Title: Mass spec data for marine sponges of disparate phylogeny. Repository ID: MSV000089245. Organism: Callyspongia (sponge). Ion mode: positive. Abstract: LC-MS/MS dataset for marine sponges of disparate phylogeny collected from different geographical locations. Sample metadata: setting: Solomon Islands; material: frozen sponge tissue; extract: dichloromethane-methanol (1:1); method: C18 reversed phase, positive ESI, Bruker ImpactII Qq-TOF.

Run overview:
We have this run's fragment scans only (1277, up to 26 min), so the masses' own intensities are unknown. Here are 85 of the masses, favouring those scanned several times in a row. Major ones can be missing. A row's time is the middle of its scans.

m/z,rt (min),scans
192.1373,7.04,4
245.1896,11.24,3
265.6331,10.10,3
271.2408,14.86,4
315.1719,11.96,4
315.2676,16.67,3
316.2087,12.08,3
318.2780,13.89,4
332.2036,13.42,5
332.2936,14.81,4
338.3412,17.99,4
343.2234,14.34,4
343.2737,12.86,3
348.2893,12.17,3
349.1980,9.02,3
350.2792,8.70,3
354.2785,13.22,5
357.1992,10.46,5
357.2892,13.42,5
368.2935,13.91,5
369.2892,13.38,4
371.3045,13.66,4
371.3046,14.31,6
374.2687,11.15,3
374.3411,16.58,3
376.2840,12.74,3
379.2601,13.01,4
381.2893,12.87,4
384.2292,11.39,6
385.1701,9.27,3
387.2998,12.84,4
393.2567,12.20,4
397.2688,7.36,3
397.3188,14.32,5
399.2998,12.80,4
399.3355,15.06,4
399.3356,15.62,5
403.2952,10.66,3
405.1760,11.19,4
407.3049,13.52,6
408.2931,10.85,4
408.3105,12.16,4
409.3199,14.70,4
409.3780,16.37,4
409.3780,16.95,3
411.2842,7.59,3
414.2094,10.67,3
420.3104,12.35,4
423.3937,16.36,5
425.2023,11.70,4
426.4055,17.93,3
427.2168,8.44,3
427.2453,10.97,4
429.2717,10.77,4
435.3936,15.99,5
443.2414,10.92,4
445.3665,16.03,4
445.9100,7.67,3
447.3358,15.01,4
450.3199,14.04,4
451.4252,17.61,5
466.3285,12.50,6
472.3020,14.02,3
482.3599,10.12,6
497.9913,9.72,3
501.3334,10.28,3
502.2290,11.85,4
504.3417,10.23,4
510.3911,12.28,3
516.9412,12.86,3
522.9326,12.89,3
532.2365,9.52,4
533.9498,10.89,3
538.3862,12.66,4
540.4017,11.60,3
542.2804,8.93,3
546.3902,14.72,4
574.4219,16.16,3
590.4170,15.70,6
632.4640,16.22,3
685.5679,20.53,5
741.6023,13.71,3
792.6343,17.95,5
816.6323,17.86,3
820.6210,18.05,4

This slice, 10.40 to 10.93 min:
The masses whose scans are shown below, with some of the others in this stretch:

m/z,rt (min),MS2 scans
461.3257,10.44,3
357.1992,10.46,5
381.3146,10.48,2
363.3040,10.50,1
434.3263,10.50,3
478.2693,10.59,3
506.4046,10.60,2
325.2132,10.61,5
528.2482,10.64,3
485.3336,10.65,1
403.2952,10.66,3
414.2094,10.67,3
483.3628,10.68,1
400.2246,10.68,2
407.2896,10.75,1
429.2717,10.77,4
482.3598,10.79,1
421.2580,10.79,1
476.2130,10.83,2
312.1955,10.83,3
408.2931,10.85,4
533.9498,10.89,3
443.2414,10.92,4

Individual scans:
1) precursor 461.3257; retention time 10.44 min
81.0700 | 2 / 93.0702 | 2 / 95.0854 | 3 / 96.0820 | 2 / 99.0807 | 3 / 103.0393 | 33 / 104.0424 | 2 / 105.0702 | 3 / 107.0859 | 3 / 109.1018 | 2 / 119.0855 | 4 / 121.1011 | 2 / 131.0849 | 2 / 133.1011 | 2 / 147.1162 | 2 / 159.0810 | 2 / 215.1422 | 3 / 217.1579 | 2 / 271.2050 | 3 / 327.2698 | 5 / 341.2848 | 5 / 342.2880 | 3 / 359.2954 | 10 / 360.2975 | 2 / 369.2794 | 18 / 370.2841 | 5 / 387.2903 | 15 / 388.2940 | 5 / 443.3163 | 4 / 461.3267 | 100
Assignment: Precursor loses H2O to 443.3163. Small ions: 147.1162 C11H15+, 133.1011 C10H13+, 131.0849 C10H11+, 121.1011 C9H13+, 119.0855 C9H11+, 107.0859 C8H11+, 105.0702 C8H9+, 103.0393 C4H7O3+, 99.0807 C6H11O+, 95.0854 C7H11+, 93.0702 C7H9+, 81.0700 C6H9+.

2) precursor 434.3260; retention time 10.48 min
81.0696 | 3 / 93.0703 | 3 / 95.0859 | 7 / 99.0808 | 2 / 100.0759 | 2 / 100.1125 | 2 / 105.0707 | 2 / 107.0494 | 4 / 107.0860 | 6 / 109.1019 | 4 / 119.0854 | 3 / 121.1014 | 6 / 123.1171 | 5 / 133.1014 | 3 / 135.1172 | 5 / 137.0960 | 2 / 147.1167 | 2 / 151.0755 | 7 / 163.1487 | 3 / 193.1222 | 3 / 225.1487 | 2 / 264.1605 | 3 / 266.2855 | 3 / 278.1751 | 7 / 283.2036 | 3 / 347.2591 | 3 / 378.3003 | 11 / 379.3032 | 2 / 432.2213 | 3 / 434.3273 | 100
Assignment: Tentative composition C26H44NO4+. (p = 0.56).
Peak formulas, by exact mass:
434.3273: C26H44NO4+ (precursor)
378.3003: C23H40NO3+ (C3H4O lost)
347.2591: C25H33N+•
278.1751: C16H24NO3+ (C10H20O lost)
225.1487: C13H21O3+
193.1222: C12H17O2+
151.0755: C9H11O2+
147.1167: C11H15+
137.0960: C9H13O+
135.1172: C10H15+
133.1014: C10H13+
123.1171: C9H15+
121.1014: C9H13+
119.0854: C9H11+
107.0860: C8H11+
107.0494: C7H7O+
100.1125: C6H14N+
100.0759: C5H10NO+
99.0808: C6H11O+
95.0859: C7H11+
93.0703: C7H9+
81.0696: C6H9+

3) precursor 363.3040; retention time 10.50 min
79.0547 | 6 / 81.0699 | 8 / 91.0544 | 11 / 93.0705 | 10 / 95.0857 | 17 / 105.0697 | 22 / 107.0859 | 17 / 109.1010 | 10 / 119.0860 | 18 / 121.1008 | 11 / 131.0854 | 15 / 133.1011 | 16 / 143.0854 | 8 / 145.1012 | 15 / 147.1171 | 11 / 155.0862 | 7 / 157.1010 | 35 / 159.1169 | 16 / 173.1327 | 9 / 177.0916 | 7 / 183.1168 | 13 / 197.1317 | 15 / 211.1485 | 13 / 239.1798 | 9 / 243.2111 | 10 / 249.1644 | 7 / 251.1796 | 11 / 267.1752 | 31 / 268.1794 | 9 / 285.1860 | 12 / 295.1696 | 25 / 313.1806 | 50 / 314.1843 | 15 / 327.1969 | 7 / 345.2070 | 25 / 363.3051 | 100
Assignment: Composition C27H39+; not identified further. A better scan would help confirm this. (p = 0.93).
Peak formulas, by exact mass:
363.3051: C27H39+ (precursor)
251.1796: C19H23+ (C8H16 lost)
249.1644: C19H21+ (C8H18 lost)
243.2111: C18H27+ (C9H12 lost)
239.1798: C18H23+ (C9H16 lost)
211.1485: C16H19+ (C11H20 lost)
197.1317: C15H17+ (C12H22 lost)
183.1168: C14H15+ (C13H24 lost)
173.1327: C13H17+ (C14H22 lost)
159.1169: C12H15+
157.1010: C12H13+
147.1171: C11H15+
145.1012: C11H13+
143.0854: C11H11+
133.1011: C10H13+
131.0854: C10H11+
121.1008: C9H13+
119.0860: C9H11+
109.1010: C8H13+
107.0859: C8H11+
105.0697: C8H9+
95.0857: C7H11+
93.0705: C7H9+
91.0544: C7H7+
81.0699: C6H9+
79.0547: C6H7+

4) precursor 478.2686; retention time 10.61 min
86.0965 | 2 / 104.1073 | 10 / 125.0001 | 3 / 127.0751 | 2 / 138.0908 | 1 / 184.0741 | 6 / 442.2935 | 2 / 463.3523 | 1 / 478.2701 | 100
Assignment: Precursor loses HCl to 442.2935. Small ions: 127.0751 C7H11O2+, 104.1073 C5H14NO+, 86.0965 C5H12N+. Commonly read as 104.1073 (choline), though other structures fit.

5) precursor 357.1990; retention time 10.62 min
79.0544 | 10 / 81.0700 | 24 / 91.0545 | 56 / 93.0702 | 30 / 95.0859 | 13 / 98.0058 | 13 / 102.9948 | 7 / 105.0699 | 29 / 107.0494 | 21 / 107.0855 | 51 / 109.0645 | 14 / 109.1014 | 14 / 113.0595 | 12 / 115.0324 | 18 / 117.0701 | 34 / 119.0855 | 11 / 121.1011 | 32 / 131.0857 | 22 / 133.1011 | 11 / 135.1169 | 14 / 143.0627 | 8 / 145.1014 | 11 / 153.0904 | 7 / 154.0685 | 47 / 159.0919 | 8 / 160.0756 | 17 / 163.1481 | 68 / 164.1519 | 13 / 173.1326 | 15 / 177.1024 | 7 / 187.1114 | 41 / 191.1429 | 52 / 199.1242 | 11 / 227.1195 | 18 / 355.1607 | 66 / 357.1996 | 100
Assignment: Small ions: 173.1326 C13H17+, 163.1481 C12H19+, 145.1014 C11H13+, 135.1169 C10H15+, 133.1011 C10H13+, 131.0857 C10H11+, 121.1011 C9H13+, 119.0855 C9H11+, 117.0701 C9H9+, 113.0595 C6H9O2+, 109.1014 C8H13+, 109.0645 C7H9O+, 107.0855 C8H11+, 107.0494 C7H7O+, 105.0699 C8H9+, 95.0859 C7H11+, 93.0702 C7H9+, 91.0545 C7H7+, 81.0700 C6H9+, 79.0544 C6H7+. Commonly read as 91.0545 (benzyl or tropylium), though other structures fit.

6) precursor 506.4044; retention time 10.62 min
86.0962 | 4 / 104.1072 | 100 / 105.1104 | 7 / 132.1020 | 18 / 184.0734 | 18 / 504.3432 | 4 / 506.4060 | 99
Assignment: Small ions: 132.1020 C6H14NO2+, 104.1072 C5H14NO+. Commonly read as 104.1072 (choline), though other structures fit. Tentative formulas, best first: C27H56NO7+, score 0.71.

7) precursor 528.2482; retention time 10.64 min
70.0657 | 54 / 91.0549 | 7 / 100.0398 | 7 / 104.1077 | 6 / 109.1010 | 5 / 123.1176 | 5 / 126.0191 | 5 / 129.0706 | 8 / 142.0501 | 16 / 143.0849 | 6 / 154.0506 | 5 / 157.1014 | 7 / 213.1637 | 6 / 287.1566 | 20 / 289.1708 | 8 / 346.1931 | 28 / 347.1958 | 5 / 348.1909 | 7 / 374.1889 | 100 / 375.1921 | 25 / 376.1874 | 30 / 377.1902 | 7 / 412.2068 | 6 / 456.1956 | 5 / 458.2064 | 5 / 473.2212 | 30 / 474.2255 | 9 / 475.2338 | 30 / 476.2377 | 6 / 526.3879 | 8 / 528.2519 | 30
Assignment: Small ions: 157.1014 C12H13+, 143.0849 C11H11+, 142.0501 C6H8NO3+, 109.1010 C8H13+, 100.0398 C4H6NO2+, 70.0657 C4H8N+. Commonly read as 70.0657 (proline immonium), though other structures fit.

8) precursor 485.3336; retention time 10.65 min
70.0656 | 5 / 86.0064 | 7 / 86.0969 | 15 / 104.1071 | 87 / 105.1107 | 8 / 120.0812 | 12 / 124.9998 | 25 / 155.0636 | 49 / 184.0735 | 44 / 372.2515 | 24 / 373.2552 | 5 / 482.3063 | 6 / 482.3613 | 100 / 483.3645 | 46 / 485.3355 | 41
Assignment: Small ions: 120.0812 C8H10N+, 104.1071 C5H14NO+, 86.0969 C5H12N+, 70.0656 C4H8N+. Commonly read as 104.1071 (choline), though other structures fit.

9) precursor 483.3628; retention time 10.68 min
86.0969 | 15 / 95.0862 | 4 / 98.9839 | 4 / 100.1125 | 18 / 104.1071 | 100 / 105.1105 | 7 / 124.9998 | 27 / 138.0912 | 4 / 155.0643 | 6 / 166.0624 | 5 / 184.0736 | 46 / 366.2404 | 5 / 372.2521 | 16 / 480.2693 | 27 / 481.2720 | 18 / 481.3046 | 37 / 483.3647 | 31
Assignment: Small ions: 104.1071 C5H14NO+, 100.1125 C6H14N+, 86.0969 C5H12N+. Commonly read as 104.1071 (choline), though other structures fit.

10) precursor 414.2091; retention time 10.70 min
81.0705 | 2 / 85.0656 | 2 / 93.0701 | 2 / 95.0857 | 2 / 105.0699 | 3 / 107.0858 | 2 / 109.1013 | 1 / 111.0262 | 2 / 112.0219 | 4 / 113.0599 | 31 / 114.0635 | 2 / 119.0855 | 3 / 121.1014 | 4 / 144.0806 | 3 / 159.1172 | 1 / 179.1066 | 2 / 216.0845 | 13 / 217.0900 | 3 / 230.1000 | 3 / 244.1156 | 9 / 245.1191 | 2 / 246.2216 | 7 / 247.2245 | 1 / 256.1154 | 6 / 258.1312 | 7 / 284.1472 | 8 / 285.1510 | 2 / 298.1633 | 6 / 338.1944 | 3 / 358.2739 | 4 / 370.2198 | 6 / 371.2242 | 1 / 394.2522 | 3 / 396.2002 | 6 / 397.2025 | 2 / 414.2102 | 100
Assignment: Precursor loses CO2 to 370.2198. Tentative formulas, best first: C18H33NNaO8+, score 0.60; C24H32NO3S+, score 0.39. Top candidate: [M+Na]+ of C18H33NO8. Assuming C18H33NNaO8+: fragment formulas: 396.2002 C18H31NNaO7+, 370.2198 C17H33NNaO6+, 298.1633 C15H24NO5+, 258.1312 C10H21NNaO5+, 256.1154 C10H19NNaO5+, 244.1156 C9H19NNaO5+, 230.1000 C8H17NNaO5+, 216.0845 C7H15NNaO5+, 179.1066 C11H15O2+, 159.1172 C12H15+, 144.0806 C10H10N+, 121.1014 C9H13+, 119.0855 C9H11+, 113.0599 C6H9O2+, 109.1013 C8H13+, 107.0858 C8H11+, 105.0699 C8H9+, 95.0857 C7H11+, 93.0701 C7H9+, 81.0705 C6H9+.

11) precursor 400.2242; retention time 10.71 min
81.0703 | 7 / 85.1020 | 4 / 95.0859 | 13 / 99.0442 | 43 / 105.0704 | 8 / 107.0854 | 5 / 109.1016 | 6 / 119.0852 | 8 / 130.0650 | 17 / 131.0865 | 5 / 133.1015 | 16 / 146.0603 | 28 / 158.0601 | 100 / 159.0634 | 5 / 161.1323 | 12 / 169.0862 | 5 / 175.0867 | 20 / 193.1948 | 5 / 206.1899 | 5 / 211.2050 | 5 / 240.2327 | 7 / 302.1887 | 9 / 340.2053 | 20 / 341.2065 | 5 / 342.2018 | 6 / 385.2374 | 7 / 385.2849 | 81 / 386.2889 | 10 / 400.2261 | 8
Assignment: Small ions: 169.0862 C9H13O3+, 161.1323 C12H17+, 133.1015 C10H13+, 130.0650 C9H8N+, 119.0852 C9H11+, 109.1016 C8H13+, 107.0854 C8H11+, 105.0704 C8H9+, 99.0442 C5H7O2+, 95.0859 C7H11+, 81.0703 C6H9+. Commonly read as 130.0650 (indole methylene), though other structures fit.

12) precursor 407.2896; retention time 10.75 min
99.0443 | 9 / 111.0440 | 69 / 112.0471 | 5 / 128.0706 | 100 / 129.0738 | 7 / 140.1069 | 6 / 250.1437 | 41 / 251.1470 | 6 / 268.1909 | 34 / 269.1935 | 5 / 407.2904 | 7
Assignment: Likely Ypaoamide B, COC(=CC(=O)N1C(=O)C=CC1CC(C)C)CCNC(=O)CCCCC(C)(C)C (C23H38N2O4, [M+H]+). (p = 0.74).
Peak formulas, by exact mass:
407.2904: C23H39N2O4+ (precursor)
268.1909: C15H26NO3+ (piece *C(=O)C=C(CCNC(=O)CCCCC(C)(C)C)OC)
250.1437: C14H20NO3+ (piece *CCC(=CC(=O)N1C(=O)C=CC1CC(C)C)OC)
140.1069: C8H14NO+ (piece *N1C(=O)C=CC1CC(C)C)
128.0706: C6H10NO2+
111.0440: C6H7O2+
99.0443: C5H7O2+
Candidates for C23H38N2O4 [M+H]+, with the chance of each:
Ypaoamide B, COC(=CC(=O)N1C(=O)C=CC1CC(C)C)CCNC(=O)CCCCC(C)(C)C: 74%
none of these: 26%

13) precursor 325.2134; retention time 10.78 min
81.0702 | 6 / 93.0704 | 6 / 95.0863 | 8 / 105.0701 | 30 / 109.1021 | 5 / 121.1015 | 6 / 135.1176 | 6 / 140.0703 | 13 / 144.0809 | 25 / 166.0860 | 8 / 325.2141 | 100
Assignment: Composition C20H30NaO2+; not identified further. This ion alone may not settle the call.

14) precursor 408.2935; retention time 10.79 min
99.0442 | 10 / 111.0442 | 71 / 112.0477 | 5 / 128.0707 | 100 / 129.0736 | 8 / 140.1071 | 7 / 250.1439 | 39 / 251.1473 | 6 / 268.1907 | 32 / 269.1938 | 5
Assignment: Tentatively Ypaoamide B, COC(=CC(=O)N1C(=O)C=CC1CC(C)C)CCNC(=O)CCCCC(C)(C)C (C23H38N2O4, [M+H]+). The selected precursor is its M+1 isotope peak. (p = 0.65)

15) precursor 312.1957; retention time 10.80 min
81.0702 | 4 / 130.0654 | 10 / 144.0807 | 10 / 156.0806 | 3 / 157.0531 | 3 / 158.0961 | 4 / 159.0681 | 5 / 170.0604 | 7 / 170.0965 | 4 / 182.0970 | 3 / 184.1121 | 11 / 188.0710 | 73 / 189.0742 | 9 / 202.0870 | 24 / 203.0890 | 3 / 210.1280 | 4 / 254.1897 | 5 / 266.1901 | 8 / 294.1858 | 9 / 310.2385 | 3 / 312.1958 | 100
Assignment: Ion C20H26NO2+, likely [M+H]+ of C20H25NO2; structure open. (p = 0.78).
Peak formulas, by exact mass:
312.1958: C20H26NO2+ (precursor)
294.1858: C20H24NO+ (H2O lost)
266.1901: C19H24N+ (CH2O2 lost)
254.1897: C18H24N+ (C2H2O2 lost)
210.1280: C15H16N+ (C5H10O2 lost)
188.0710: C11H10NO2+ (C9H16 lost)
184.1121: C13H14N+ (C7H12O2 lost)
170.0965: C12H12N+ (C8H14O2 lost)
170.0604: C11H8NO+ (C9H18O lost)
158.0961: C11H12N+ (C9H14O2 lost)
156.0806: C11H10N+ (C9H16O2 lost)
144.0807: C10H10N+ (C10H16O2 lost)
130.0654: C9H8N+ (C11H18O2 lost)
81.0702: C6H9+

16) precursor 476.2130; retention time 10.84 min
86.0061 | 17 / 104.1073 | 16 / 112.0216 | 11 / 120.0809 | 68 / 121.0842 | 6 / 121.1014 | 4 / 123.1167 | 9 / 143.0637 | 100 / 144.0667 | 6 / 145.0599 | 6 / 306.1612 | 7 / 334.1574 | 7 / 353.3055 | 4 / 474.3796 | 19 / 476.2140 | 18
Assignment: Small ions: 145.0599 C5H9N2O3+, 123.1167 C9H15+, 120.0809 C8H10N+, 104.1073 C5H14NO+. Commonly read as 120.0809 (phenylalanine immonium), 104.1073 (choline), though other structures fit.

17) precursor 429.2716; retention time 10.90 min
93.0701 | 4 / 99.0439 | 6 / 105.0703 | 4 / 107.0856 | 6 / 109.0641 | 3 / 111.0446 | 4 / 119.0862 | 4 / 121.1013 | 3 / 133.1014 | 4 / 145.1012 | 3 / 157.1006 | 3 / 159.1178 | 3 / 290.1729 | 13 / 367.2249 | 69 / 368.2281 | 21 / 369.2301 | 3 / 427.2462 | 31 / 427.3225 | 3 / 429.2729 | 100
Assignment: Appears at about the same time as scan 12, and together they fit one molecule, C23H38N2O4, as [M+H]+ there and [M+Na]+ here. Tentatively Ypaoamide B, COC(=CC(=O)N1C(=O)C=CC1CC(C)C)CCNC(=O)CCCCC(C)(C)C (C23H38N2O4, [M+Na]+). A better scan would help confirm this. (p = 0.65).
Peak formulas, by exact mass:
429.2729: C23H38N2NaO4+ (precursor)
367.2249: C22H32NaO3+ (CH6N2O lost)
157.1006: C12H13+
145.1012: C11H13+
133.1014: C10H13+
121.1013: C9H13+
111.0446: C6H7O2+
109.0641: C7H9O+
107.0856: C8H11+
105.0703: C8H9+
99.0439: C5H7O2+
93.0701: C7H9+
Candidates for C23H38N2O4 [M+Na]+, with the chance of each:
Ypaoamide B, COC(=CC(=O)N1C(=O)C=CC1CC(C)C)CCNC(=O)CCCCC(C)(C)C: 65%
none of these: 35%

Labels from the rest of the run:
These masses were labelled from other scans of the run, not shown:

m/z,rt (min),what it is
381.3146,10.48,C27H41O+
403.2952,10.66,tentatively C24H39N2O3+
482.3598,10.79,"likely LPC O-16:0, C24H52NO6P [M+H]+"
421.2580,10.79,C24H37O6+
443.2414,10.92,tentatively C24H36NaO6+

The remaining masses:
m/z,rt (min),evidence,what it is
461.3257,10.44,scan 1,not assigned
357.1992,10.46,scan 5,not assigned
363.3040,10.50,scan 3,probably C27H39+
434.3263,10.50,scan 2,tentatively C26H44NO4+
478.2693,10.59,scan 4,not assigned
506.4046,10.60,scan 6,not assigned
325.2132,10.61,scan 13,probably C20H30NaO2+
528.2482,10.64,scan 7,not assigned
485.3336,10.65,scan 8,not assigned
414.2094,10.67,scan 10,not assigned
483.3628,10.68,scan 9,not assigned
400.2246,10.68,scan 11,not assigned
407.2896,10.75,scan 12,"likely Ypaoamide B, C23H38N2O4 [M+H]+"
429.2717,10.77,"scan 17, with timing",probably [M+Na]+ of the molecule that gives 407.2896 (likely Ypaoamide B)
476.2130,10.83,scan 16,not assigned
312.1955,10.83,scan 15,probably C20H25NO2 [M+H]+
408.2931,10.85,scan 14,perhaps an isotope peak of C23H39N2O4+
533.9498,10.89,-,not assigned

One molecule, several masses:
- At 10.75 min, 2 masses probably come from one molecule, likely Ypaoamide B (C23H38N2O4): 407.2896 [M+H]+ and 429.2717 [M+Na]+.